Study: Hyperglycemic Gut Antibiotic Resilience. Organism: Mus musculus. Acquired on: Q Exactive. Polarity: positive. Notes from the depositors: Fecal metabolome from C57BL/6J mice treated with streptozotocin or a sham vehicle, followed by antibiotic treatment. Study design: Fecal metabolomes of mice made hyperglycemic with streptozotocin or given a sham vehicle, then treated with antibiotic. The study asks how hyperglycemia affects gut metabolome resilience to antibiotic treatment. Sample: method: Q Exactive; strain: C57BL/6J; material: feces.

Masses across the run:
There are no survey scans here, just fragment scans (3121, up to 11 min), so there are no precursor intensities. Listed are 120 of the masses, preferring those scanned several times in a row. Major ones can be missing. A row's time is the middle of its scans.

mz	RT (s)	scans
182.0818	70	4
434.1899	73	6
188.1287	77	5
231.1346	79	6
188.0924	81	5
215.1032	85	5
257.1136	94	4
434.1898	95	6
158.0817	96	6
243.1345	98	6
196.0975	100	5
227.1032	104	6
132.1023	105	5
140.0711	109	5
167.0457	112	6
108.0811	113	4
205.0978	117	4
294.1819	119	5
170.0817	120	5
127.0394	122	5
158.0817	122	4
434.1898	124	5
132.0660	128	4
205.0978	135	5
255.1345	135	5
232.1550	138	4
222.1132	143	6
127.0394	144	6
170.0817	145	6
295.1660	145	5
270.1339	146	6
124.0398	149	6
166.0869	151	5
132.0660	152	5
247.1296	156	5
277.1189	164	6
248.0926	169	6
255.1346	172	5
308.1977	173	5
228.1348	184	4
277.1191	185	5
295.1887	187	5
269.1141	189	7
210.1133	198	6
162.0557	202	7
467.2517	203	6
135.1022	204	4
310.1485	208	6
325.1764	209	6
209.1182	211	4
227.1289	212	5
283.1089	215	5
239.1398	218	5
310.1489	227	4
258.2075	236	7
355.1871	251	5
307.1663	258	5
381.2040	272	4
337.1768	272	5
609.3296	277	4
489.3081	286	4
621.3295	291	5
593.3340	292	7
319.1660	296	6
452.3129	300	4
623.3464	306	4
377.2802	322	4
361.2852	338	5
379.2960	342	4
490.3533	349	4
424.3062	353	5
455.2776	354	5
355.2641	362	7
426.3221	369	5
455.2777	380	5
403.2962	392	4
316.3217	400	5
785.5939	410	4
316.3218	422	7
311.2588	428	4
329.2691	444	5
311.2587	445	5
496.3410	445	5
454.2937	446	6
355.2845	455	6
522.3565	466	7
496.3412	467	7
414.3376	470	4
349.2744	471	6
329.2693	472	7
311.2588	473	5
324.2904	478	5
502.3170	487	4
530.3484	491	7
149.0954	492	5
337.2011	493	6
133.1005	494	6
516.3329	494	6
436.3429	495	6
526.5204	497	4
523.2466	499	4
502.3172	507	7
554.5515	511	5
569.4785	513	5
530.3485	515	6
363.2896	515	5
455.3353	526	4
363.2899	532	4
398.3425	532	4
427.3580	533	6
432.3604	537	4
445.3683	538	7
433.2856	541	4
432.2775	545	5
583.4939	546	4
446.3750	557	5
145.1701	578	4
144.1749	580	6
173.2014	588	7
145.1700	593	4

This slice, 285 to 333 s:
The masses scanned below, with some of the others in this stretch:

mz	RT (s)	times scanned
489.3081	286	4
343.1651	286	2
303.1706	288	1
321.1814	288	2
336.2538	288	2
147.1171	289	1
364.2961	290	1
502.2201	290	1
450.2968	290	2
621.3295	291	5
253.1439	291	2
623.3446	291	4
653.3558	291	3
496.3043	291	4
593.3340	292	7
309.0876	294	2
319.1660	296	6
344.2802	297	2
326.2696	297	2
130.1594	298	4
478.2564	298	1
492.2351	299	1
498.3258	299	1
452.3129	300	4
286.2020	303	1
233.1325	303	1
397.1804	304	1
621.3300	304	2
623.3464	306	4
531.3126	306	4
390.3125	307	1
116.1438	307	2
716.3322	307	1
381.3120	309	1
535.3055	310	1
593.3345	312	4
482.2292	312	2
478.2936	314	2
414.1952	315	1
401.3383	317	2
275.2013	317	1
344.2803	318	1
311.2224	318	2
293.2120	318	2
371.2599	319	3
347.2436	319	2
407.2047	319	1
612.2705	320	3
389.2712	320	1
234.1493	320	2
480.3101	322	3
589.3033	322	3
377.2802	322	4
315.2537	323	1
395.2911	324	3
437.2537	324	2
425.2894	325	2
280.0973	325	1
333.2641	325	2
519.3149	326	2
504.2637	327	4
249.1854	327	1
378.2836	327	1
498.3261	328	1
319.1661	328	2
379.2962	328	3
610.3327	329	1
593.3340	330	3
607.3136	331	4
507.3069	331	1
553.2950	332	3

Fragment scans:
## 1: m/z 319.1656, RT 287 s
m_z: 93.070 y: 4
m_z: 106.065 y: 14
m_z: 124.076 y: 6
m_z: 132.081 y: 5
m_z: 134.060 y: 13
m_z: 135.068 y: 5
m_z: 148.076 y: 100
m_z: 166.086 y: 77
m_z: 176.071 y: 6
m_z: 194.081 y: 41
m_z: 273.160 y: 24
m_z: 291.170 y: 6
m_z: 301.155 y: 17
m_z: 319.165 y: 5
Ion C17H23N2O4+, likely [M+H]+ of C17H22N2O4; structure open.
Peak assignments:
319.165 C17H23N2O4+ (precursor)
301.155 C17H21N2O3+ (loss of H2O)
291.170 C16H23N2O3+ (loss of CO)
273.160 C16H21N2O2+ (loss of CH2O2)
194.081 C10H12NO3+
176.071 C10H10NO2+
166.086 C9H12NO2+
148.076 C9H10NO+
134.060 C8H8NO+
132.081 C9H10N+
124.076 C7H10NO+
106.065 C7H8N+
93.070 C7H9+

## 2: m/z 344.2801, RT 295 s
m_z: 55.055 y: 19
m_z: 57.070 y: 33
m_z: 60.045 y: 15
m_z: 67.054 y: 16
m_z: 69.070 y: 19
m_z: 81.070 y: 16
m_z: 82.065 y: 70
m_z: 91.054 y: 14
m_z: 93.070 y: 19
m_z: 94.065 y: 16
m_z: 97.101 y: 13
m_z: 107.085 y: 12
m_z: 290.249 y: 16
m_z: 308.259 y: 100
Ion formula C19H38NO4+; adduct and structure open.
Peak assignments:
308.259 C19H34NO2+ (loss of 2 H2O)
290.249 C19H32NO+ (loss of 3 H2O)
107.085 C8H11+
97.101 C7H13+
94.065 C6H8N+
93.070 C7H9+
91.054 C7H7+
82.065 C5H8N+
81.070 C6H9+
69.070 C5H9+
67.054 C5H7+
60.045 C2H6NO+
57.070 C4H9+
55.055 C4H7+

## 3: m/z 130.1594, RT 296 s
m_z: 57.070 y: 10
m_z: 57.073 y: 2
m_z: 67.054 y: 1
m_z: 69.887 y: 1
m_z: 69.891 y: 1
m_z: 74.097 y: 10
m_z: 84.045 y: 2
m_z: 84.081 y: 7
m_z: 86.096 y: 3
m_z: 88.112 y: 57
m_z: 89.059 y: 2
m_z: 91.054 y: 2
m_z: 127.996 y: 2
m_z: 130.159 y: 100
Ion formula C8H20N+; adduct and structure open. Likely class: Organonitrogen compounds.
Peak assignments:
130.159 C8H20N+ (precursor)
88.112 C5H14N+ (loss of C3H6)
86.096 C5H12N+ (loss of C3H8)
74.097 C4H12N+ (loss of C4H8)
57.070 C4H9+ (loss of C4H11N)

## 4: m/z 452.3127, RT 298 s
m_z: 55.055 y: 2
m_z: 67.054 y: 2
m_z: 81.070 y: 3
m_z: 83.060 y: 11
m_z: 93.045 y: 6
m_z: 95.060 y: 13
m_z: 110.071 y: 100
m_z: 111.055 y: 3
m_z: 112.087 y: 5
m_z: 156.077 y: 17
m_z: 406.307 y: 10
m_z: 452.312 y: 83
Ion C24H42N3O5+, likely [M+H]+ of C24H41N3O5; structure open. Likely class: Carboxylic acids and derivatives.
Possible structures for C24H41N3O5 [M+H]+ (probability):
O=C(O)CCCCCCCCCCCCCCCCC(=O)NC(Cc1cnc[nH]1)C(=O)O (in silico) (0.09)
O=C(CCCCCCCC1OC1CCCCCCCCO)NC(Cc1cnc[nH]1)C(=O)O (in silico) (0.05)
none of these (0.86)
Peak assignments:
452.312 C24H42N3O5+ (precursor)
406.307 C23H40N3O3+ (loss of CH2O2)
156.077 C6H10N3O2+
112.087 C5H10N3+
110.071 C5H8N3+
95.060 C5H7N2+
93.045 C5H5N2+
83.060 C4H7N2+

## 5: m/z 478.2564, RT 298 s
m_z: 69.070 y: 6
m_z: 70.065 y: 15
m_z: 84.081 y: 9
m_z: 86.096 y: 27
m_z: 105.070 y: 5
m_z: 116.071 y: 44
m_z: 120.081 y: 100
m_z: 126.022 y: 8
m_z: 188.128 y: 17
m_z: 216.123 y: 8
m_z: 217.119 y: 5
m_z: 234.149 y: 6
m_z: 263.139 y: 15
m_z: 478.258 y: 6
Ion C24H36N3O7+, likely [M+H]+ of C24H35N3O7; structure open. Likely class: Carboxylic acids and derivatives.
Peak assignments:
478.258 C24H36N3O7+ (precursor)
263.139 C14H19N2O3+
234.149 C14H20NO2+
217.119 C9H17N2O4+
216.123 C10H18NO4+
188.128 C9H18NO3+
120.081 C8H10N+
116.071 C5H10NO2+
105.070 C8H9+
86.096 C5H12N+
84.081 C5H10N+
70.065 C4H8N+
69.070 C5H9+

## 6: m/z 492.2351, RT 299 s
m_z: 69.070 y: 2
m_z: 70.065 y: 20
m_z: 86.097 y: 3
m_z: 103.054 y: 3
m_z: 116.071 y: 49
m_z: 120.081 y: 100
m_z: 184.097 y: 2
Ion formula C24H34N3O8+; adduct and structure open. Likely class: Carboxylic acids and derivatives.
Peak assignments:
120.081 C8H10N+
116.071 C5H10NO2+
70.065 C4H8N+

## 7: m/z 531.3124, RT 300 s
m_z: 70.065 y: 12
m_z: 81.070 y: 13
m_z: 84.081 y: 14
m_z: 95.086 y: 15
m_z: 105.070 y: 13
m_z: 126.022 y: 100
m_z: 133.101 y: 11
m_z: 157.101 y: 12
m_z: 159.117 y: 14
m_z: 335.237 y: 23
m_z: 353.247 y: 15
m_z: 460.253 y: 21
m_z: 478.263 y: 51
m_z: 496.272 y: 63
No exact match. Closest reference: a known compound, CC(CCC(=O)O)C1CCC2C3C(O)CC4CC(NCCS(=O)(=O)O)CCC4(C)C3CC(O)C12C ([M+NH4]+ 533.3255), shifted by -2.0157 (-H2). Ion C26H47N2O7S+, neutral C26H43NO7S. The link is tentative.
Peak assignments:
496.272 C26H42NO6S+ (loss of H2O + NH3)
478.263 C26H40NO5S+ (loss of 2 H2O + NH3)
460.253 C26H38NO4S+
159.117 C12H15+
157.101 C12H13+
133.101 C10H13+
126.022 C2H8NO3S+
105.070 C8H9+
95.086 C7H11+
81.070 C6H9+

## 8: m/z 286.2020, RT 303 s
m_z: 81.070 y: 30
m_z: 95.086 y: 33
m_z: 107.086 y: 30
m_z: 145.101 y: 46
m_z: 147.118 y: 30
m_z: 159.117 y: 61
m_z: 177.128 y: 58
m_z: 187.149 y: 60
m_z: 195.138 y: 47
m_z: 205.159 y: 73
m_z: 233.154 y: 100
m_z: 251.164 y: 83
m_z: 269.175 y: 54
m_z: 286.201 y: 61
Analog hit: Isolactarorufin | CC1(C)CC2C(C1)C(C)(O)C13CC1(COC3=O)C2O | [M+NH4]+ | delta +2.0157 | +H2. Ion C15H28NO4+, neutral C15H24O4. Most simply two more hydrogens (a reduced form), position undetermined. The scaffold is a hypothesis.
Peak assignments:
286.201 C15H28NO4+ (precursor)
269.175 C15H25O4+ (loss of NH3)
251.164 C15H23O3+ (loss of H2O + NH3)
233.154 C15H21O2+ (loss of 2 H2O + NH3)
205.159 C14H21O+
187.149 C14H19+
177.128 C12H17O+
159.117 C12H15+
147.118 C11H15+
145.101 C11H13+
107.086 C8H11+
95.086 C7H11+
81.070 C6H9+

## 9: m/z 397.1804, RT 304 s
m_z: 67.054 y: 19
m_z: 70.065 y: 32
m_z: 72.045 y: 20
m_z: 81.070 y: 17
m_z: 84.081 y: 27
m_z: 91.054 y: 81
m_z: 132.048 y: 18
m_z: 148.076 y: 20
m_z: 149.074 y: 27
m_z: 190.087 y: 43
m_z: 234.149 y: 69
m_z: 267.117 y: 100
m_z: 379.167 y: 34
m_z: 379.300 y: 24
Ion C19H29N2O5S+, likely [M+H]+ of C19H28N2O5S; structure open.
Possible structures for C19H28N2O5S [M+H]+ (probability):
CC(C)(CO)C(O)C(=O)NCCC(=O)NCCSC(=O)Cc1ccccc1 (in silico) (0.15)
none of these (0.85)
Peak assignments:
267.117 C13H19N2O2S+
234.149 C14H20NO2+
190.087 C11H12NO2+
149.074 C5H13N2OS+
148.076 C9H10NO+
132.048 C5H10NOS+
91.054 C7H7+
84.081 C5H10N+
81.070 C6H9+
72.045 C3H6NO+
70.065 C4H8N+
67.054 C5H7+

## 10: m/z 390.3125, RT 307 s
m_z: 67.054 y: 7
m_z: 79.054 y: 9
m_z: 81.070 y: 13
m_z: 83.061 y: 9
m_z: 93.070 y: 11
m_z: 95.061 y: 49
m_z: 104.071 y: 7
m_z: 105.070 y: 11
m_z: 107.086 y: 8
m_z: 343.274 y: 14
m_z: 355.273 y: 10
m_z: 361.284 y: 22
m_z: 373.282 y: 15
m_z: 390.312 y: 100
Ion formula C23H40N3O2+; adduct and structure open.
Peak assignments:
390.312 C23H40N3O2+ (precursor)
343.274 C22H35N2O+ (loss of CH5NO)
107.086 C8H11+
105.070 C8H9+
104.071 C4H10NO2+
95.061 C5H7N2+
93.070 C7H9+
83.061 C4H7N2+
81.070 C6H9+
79.054 C6H7+
67.054 C5H7+

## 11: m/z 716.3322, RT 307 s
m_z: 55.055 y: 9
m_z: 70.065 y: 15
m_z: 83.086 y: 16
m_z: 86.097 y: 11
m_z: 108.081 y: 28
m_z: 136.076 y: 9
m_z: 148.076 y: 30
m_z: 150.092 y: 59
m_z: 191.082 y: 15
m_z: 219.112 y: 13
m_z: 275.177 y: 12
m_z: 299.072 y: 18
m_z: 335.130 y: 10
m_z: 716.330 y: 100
Best formula C36H42FN9O6 as [M+H]+; not identified further.
Peak assignments:
716.330 C36H43FN9O6+ (precursor)
275.177 C13H24FN2O3+
191.082 C10H11N2O2+
148.076 C9H10NO+
108.081 C7H10N+
86.097 C5H12N+
83.086 C6H11+
70.065 C4H8N+
55.055 C4H7+

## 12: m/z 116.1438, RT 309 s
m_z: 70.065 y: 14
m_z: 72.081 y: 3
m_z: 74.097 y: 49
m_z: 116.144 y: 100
Ion C7H18N+, likely [M+H]+ of C7H17N; structure open. Likely class: Organonitrogen compounds.
Peak assignments:
116.144 C7H18N+ (precursor)
74.097 C4H12N+ (loss of C3H6)
72.081 C4H10N+ (loss of C3H8)

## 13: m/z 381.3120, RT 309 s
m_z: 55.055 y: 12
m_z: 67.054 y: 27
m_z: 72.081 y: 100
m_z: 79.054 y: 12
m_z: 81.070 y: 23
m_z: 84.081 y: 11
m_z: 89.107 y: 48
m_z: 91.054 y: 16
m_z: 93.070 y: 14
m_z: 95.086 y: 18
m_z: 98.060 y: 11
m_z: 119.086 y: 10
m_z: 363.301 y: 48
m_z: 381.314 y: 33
Ion C22H41N2O3+, likely [M+H]+ of C22H40N2O3; structure open.
Possible structures for C22H40N2O3 [M+H]+ (probability):
CCCCCC(O)C=CC1CCC(=O)C1CCCCC(=O)NCCCCN (in silico) (0.11)
none of these (0.89)
Peak assignments:
381.314 C22H41N2O3+ (precursor)
363.301 C22H39N2O2+ (loss of H2O)
119.086 C9H11+
98.060 C5H8NO+
95.086 C7H11+
93.070 C7H9+
91.054 C7H7+
89.107 C4H13N2+
84.081 C5H10N+
81.070 C6H9+
79.054 C6H7+
72.081 C4H10N+
67.054 C5H7+
55.055 C4H7+

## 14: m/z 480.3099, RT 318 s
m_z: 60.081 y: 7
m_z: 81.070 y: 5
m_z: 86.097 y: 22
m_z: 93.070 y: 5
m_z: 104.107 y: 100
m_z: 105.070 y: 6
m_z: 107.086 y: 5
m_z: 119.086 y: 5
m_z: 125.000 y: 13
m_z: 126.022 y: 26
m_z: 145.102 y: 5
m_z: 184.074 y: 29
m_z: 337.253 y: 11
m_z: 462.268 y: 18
A weak lead: LPC 15:1, C23H46NO7P, [M+H]+.
Peak assignments:
184.074 C5H15NO4P+
145.102 C11H13+
125.000 C2H6O4P+
119.086 C9H11+
107.086 C8H11+
105.070 C8H9+
104.107 C5H14NO+
93.070 C7H9+
86.097 C5H12N+
81.070 C6H9+
60.081 C3H10N+

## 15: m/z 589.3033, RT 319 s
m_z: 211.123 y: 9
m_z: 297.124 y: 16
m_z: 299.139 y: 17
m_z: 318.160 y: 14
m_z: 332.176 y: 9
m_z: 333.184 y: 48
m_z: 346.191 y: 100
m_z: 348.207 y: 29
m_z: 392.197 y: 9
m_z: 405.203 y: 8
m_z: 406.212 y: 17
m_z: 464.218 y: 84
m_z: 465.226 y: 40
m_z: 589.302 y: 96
Ion C33H41N4O6+, likely [M+H]+ of C33H40N4O6; structure open. Likely class: Tetrapyrroles and derivatives.
Possible structures for C33H40N4O6 [M+H]+ (probability):
CC=C1C(=CC2=NC(=Cc3[nH]c(CC4NC(=O)C(CC)=C4C)c(C)c3CCC(=O)O)C(CCC(=O)O)=C2C)NC(=O)C1C (in silico) (0.10)
none of these (0.90)
Peak assignments:
589.302 C33H41N4O6+ (precursor)
464.218 C26H30N3O5+
406.212 C24H28N3O3+
405.203 C21H29N2O6+
392.197 C23H26N3O3+
348.207 C22H26N3O+
346.191 C22H24N3O+
333.184 C21H23N3O+•
332.176 C21H22N3O+
318.160 C20H20N3O+
299.139 C17H19N2O3+
297.124 C17H17N2O3+
211.123 C14H15N2+

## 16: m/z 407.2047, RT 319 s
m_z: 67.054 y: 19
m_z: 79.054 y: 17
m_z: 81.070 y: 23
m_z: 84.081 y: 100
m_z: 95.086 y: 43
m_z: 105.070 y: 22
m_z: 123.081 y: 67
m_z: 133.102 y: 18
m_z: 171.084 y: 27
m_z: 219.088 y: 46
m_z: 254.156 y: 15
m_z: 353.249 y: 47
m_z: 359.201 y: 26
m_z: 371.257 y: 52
Ion C18H35N2O4S2+, likely [M+H]+ of C18H34N2O4S2; structure open.
Peak assignments:
359.201 C17H31N2O4S+ (loss of CH4S)
219.088 C10H19OS2+
171.084 C9H15OS+
133.102 C10H13+
123.081 C8H11O+
105.070 C8H9+
95.086 C7H11+
84.081 C5H10N+
81.070 C6H9+
79.054 C6H7+
67.054 C5H7+

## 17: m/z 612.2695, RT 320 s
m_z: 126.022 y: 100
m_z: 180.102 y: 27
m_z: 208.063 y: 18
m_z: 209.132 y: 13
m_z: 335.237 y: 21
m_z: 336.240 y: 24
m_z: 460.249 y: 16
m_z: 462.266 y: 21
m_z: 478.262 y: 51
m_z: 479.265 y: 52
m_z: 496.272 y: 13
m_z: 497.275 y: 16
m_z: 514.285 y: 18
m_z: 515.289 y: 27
Best ion formula, uncertain: C26H47N2O10S2+. The selected precursor is its M+1 isotope peak.

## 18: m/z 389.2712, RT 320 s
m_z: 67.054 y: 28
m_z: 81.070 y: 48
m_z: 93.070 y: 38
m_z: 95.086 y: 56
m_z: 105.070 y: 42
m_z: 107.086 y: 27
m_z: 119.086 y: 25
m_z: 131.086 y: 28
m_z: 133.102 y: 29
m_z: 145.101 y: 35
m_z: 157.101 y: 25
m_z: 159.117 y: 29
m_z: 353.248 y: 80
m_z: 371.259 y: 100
Small ions: 159.117 C12H15+, 157.101 C12H13+, 145.101 C11H13+, 133.102 C10H13+, 131.086 C10H11+, 119.086 C9H11+, 107.086 C8H11+, 105.070 C8H9+, 95.086 C7H11+, 93.070 C7H9+, 81.070 C6H9+, 67.054 C5H7+. Formula: undetermined. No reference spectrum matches.

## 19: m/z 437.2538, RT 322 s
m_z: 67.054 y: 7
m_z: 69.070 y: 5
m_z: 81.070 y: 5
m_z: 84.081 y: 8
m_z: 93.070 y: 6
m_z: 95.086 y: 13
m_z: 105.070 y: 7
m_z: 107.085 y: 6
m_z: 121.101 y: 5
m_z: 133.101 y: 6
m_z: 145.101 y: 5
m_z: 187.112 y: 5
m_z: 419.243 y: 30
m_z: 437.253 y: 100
Precursor loses H2O to 419.243. Small ions: 145.101 C11H13+, 133.101 C10H13+, 121.101 C9H13+, 107.085 C8H11+, 105.070 C8H9+, 95.086 C7H11+, 93.070 C7H9+, 84.081 C5H10N+, 81.070 C6H9+, 69.070 C5H9+, 67.054 C5H7+. Ranked ion formulas (unconfirmed): C25H33N4O3+ 0.15. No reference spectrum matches.

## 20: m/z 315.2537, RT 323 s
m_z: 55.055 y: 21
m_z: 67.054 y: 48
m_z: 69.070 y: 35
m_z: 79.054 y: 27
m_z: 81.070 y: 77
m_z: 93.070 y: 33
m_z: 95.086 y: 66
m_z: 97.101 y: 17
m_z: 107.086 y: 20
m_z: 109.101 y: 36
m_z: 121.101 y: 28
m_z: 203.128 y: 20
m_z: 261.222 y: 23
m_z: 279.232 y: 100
A weak lead: FA 18:1;O2, C18H34O4, [M+H]+.
Peak assignments:
279.232 C18H31O2+ (loss of 2 H2O)
261.222 C18H29O+ (loss of 3 H2O)
203.128 C10H19O4+
121.101 C9H13+
109.101 C8H13+
107.086 C8H11+
97.101 C7H13+
95.086 C7H11+
93.070 C7H9+
81.070 C6H9+
79.054 C6H7+
69.070 C5H9+
67.054 C5H7+
55.055 C4H7+

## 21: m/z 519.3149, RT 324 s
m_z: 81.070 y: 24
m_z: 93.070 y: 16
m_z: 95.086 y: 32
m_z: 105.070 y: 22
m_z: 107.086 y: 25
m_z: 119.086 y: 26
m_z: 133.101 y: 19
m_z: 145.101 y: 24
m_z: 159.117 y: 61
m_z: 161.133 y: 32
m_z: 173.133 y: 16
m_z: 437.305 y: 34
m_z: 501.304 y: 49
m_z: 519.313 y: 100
Precursor loses H2O to 501.304. Small ions: 173.133 C13H17+, 161.133 C12H17+, 159.117 C12H15+, 145.101 C11H13+, 133.101 C10H13+, 119.086 C9H11+, 107.086 C8H11+, 105.070 C8H9+, 95.086 C7H11+, 93.070 C7H9+, 81.070 C6H9+. Formula: undetermined. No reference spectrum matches.

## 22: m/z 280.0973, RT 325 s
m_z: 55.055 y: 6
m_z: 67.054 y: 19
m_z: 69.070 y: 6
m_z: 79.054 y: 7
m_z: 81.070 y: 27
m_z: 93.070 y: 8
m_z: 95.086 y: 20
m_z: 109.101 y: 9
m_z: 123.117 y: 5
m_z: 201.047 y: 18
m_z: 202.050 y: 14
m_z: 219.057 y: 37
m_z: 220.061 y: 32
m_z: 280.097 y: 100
Precursor loses C6H6 to 202.050. Small ions: 95.086 C7H11+, 93.070 C7H9+, 81.070 C6H9+, 79.054 C6H7+, 69.070 C5H9+, 67.054 C5H7+, 55.055 C4H7+. Formula: undetermined. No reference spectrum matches.

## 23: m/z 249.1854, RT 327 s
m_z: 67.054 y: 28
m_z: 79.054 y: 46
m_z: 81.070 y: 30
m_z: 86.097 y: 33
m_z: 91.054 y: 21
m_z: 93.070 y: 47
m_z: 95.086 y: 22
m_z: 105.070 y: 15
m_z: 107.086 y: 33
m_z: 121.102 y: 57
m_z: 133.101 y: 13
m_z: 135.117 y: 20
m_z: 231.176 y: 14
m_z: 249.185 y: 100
Small ions: 135.117 C10H15+, 133.101 C10H13+, 121.102 C9H13+, 107.086 C8H11+, 105.070 C8H9+, 95.086 C7H11+, 93.070 C7H9+, 91.054 C7H7+, 86.097 C5H12N+, 81.070 C6H9+, 79.054 C6H7+, 67.054 C5H7+. Formula: undetermined. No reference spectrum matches.

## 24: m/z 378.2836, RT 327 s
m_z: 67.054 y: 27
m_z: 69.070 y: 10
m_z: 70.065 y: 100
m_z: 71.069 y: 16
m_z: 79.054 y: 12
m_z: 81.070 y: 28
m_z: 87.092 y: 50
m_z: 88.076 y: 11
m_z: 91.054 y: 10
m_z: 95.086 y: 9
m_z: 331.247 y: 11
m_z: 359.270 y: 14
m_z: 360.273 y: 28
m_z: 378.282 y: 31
Best ion formula, uncertain: C22H37N2O3+. The selected precursor is its M+1 isotope peak.

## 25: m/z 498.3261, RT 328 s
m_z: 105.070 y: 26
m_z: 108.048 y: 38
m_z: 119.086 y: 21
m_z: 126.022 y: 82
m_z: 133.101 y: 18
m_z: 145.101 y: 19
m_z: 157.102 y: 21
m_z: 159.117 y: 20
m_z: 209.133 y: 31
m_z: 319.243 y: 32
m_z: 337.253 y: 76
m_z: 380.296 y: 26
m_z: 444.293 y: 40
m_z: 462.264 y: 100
Best ion formula, uncertain: C27H48NO5S+. Likely class: Steroids and steroid derivatives.
Peak assignments:
444.293 C27H42NO2S+ (loss of 3 H2O)
380.296 C26H38NO+
337.253 C24H33O+
319.243 C24H31+
209.133 C16H17+
159.117 C12H15+
157.102 C12H13+
145.101 C11H13+
133.101 C10H13+
126.022 C2H8NO3S+
119.086 C9H11+
108.048 C3H10NOS+
105.070 C8H9+

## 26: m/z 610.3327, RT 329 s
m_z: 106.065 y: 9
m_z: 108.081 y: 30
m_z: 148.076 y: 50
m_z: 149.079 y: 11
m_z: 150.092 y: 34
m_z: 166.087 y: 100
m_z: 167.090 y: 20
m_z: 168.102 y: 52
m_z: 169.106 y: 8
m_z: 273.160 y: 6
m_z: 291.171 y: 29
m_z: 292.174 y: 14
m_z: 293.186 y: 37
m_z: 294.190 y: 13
Small ions: 150.092 C9H12NO+, 108.081 C7H10N+, 106.065 C7H8N+. Ranked ion formulas (unconfirmed): C34H48N3O5S+ 0.18. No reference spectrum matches.

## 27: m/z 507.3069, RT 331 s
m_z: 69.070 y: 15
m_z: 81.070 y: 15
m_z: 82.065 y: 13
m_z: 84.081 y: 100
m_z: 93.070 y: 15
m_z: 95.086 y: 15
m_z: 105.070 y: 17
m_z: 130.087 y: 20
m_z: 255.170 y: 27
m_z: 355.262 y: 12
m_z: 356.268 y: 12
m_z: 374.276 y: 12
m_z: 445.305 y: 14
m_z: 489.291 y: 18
Ion C27H43N2O7+, likely [M+H]+ of C27H42N2O7; structure open.
Peak assignments:
355.262 C24H35O2+
255.170 C13H23N2O3+
130.087 C6H12NO2+
105.070 C8H9+
95.086 C7H11+
93.070 C7H9+
84.081 C5H10N+
82.065 C5H8N+
81.070 C6H9+
69.070 C5H9+

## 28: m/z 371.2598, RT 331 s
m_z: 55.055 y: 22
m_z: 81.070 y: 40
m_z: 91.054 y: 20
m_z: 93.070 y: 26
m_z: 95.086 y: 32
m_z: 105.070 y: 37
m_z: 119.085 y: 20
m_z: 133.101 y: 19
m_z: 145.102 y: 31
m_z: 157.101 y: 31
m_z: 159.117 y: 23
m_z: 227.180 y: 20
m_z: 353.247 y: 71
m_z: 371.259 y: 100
Small ions: 159.117 C12H15+, 157.101 C12H13+, 145.102 C11H13+, 133.101 C10H13+, 119.085 C9H11+, 105.070 C8H9+, 95.086 C7H11+, 93.070 C7H9+, 91.054 C7H7+, 81.070 C6H9+, 55.055 C4H7+. Formula: undetermined. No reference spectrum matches.

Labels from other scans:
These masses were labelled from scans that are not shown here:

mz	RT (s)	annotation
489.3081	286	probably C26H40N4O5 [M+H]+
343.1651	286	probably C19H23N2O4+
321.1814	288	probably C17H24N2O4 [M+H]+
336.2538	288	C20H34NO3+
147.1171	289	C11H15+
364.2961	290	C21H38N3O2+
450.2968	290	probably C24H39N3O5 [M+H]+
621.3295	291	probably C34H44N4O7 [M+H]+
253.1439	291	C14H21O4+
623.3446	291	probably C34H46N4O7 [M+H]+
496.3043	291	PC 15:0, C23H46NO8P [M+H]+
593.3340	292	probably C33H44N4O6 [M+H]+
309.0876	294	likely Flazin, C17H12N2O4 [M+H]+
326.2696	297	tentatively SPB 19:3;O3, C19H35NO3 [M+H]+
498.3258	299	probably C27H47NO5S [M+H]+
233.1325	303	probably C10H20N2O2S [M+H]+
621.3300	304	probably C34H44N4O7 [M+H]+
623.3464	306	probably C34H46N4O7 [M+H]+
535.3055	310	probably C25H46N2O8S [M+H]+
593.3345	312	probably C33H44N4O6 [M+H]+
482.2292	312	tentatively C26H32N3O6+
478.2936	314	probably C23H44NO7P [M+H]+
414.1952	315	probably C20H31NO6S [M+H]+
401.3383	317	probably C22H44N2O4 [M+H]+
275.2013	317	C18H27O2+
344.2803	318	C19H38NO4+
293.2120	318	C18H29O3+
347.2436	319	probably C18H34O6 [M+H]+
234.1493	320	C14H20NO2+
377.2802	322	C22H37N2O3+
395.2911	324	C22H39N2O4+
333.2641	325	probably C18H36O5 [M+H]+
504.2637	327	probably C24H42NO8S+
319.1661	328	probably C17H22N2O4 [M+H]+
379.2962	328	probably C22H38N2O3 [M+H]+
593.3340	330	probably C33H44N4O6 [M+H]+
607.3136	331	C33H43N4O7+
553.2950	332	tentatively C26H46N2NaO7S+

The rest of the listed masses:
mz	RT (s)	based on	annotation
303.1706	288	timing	probably [M+H-H2O]+ of the molecule that gives 321.1814 (C17H24N2O4)
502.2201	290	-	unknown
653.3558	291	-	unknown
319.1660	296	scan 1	probably C17H22N2O4 [M+H]+
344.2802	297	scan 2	C19H38NO4+
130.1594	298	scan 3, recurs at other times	C8H20N+ (perhaps background, or a peak's tail)
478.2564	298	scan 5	probably C24H35N3O7 [M+H]+
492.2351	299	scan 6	C24H34N3O8+
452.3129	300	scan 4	probably C24H41N3O5 [M+H]+
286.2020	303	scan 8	probably C15H24O4 [M+NH4]+
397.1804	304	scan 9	probably C19H28N2O5S [M+H]+
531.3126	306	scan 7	probably C26H43NO7S [M+NH4]+
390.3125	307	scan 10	C23H40N3O2+
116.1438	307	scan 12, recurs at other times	probably C7H17N [M+H]+ (perhaps background, or a peak's tail)
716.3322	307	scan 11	probably C36H42FN9O6 [M+H]+
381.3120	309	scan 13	probably C22H40N2O3 [M+H]+
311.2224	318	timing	probably [M+H-2H2O]+ of the molecule that gives 347.2436 (C18H34O6)
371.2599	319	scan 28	unknown
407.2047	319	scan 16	probably C18H34N2O4S2 [M+H]+
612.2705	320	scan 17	perhaps an isotope peak of C26H47N2O10S2+
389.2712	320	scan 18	unknown
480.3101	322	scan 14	tentatively LPC 15:1, C23H46NO7P [M+H]+
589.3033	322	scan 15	probably C33H40N4O6 [M+H]+
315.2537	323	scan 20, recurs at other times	tentatively FA 18:1;O2, C18H34O4 [M+H]+ (perhaps background, or a peak's tail)
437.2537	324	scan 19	unknown
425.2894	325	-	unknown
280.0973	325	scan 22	unknown
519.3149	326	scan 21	unknown
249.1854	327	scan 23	unknown
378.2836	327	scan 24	perhaps an isotope peak of C22H37N2O3+
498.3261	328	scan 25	tentatively C27H48NO5S+
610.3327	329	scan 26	unknown
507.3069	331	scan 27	probably C27H42N2O7 [M+H]+

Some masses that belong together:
- At 288 s, 2 masses probably come from one molecule, C17H24N2O4: 321.1814 [M+H]+ and 303.1706 [M+H-H2O]+.
- At 319 s, 2 masses probably come from one molecule, C18H34O6: 347.2436 [M+H]+ and 311.2224 [M+H-2H2O]+.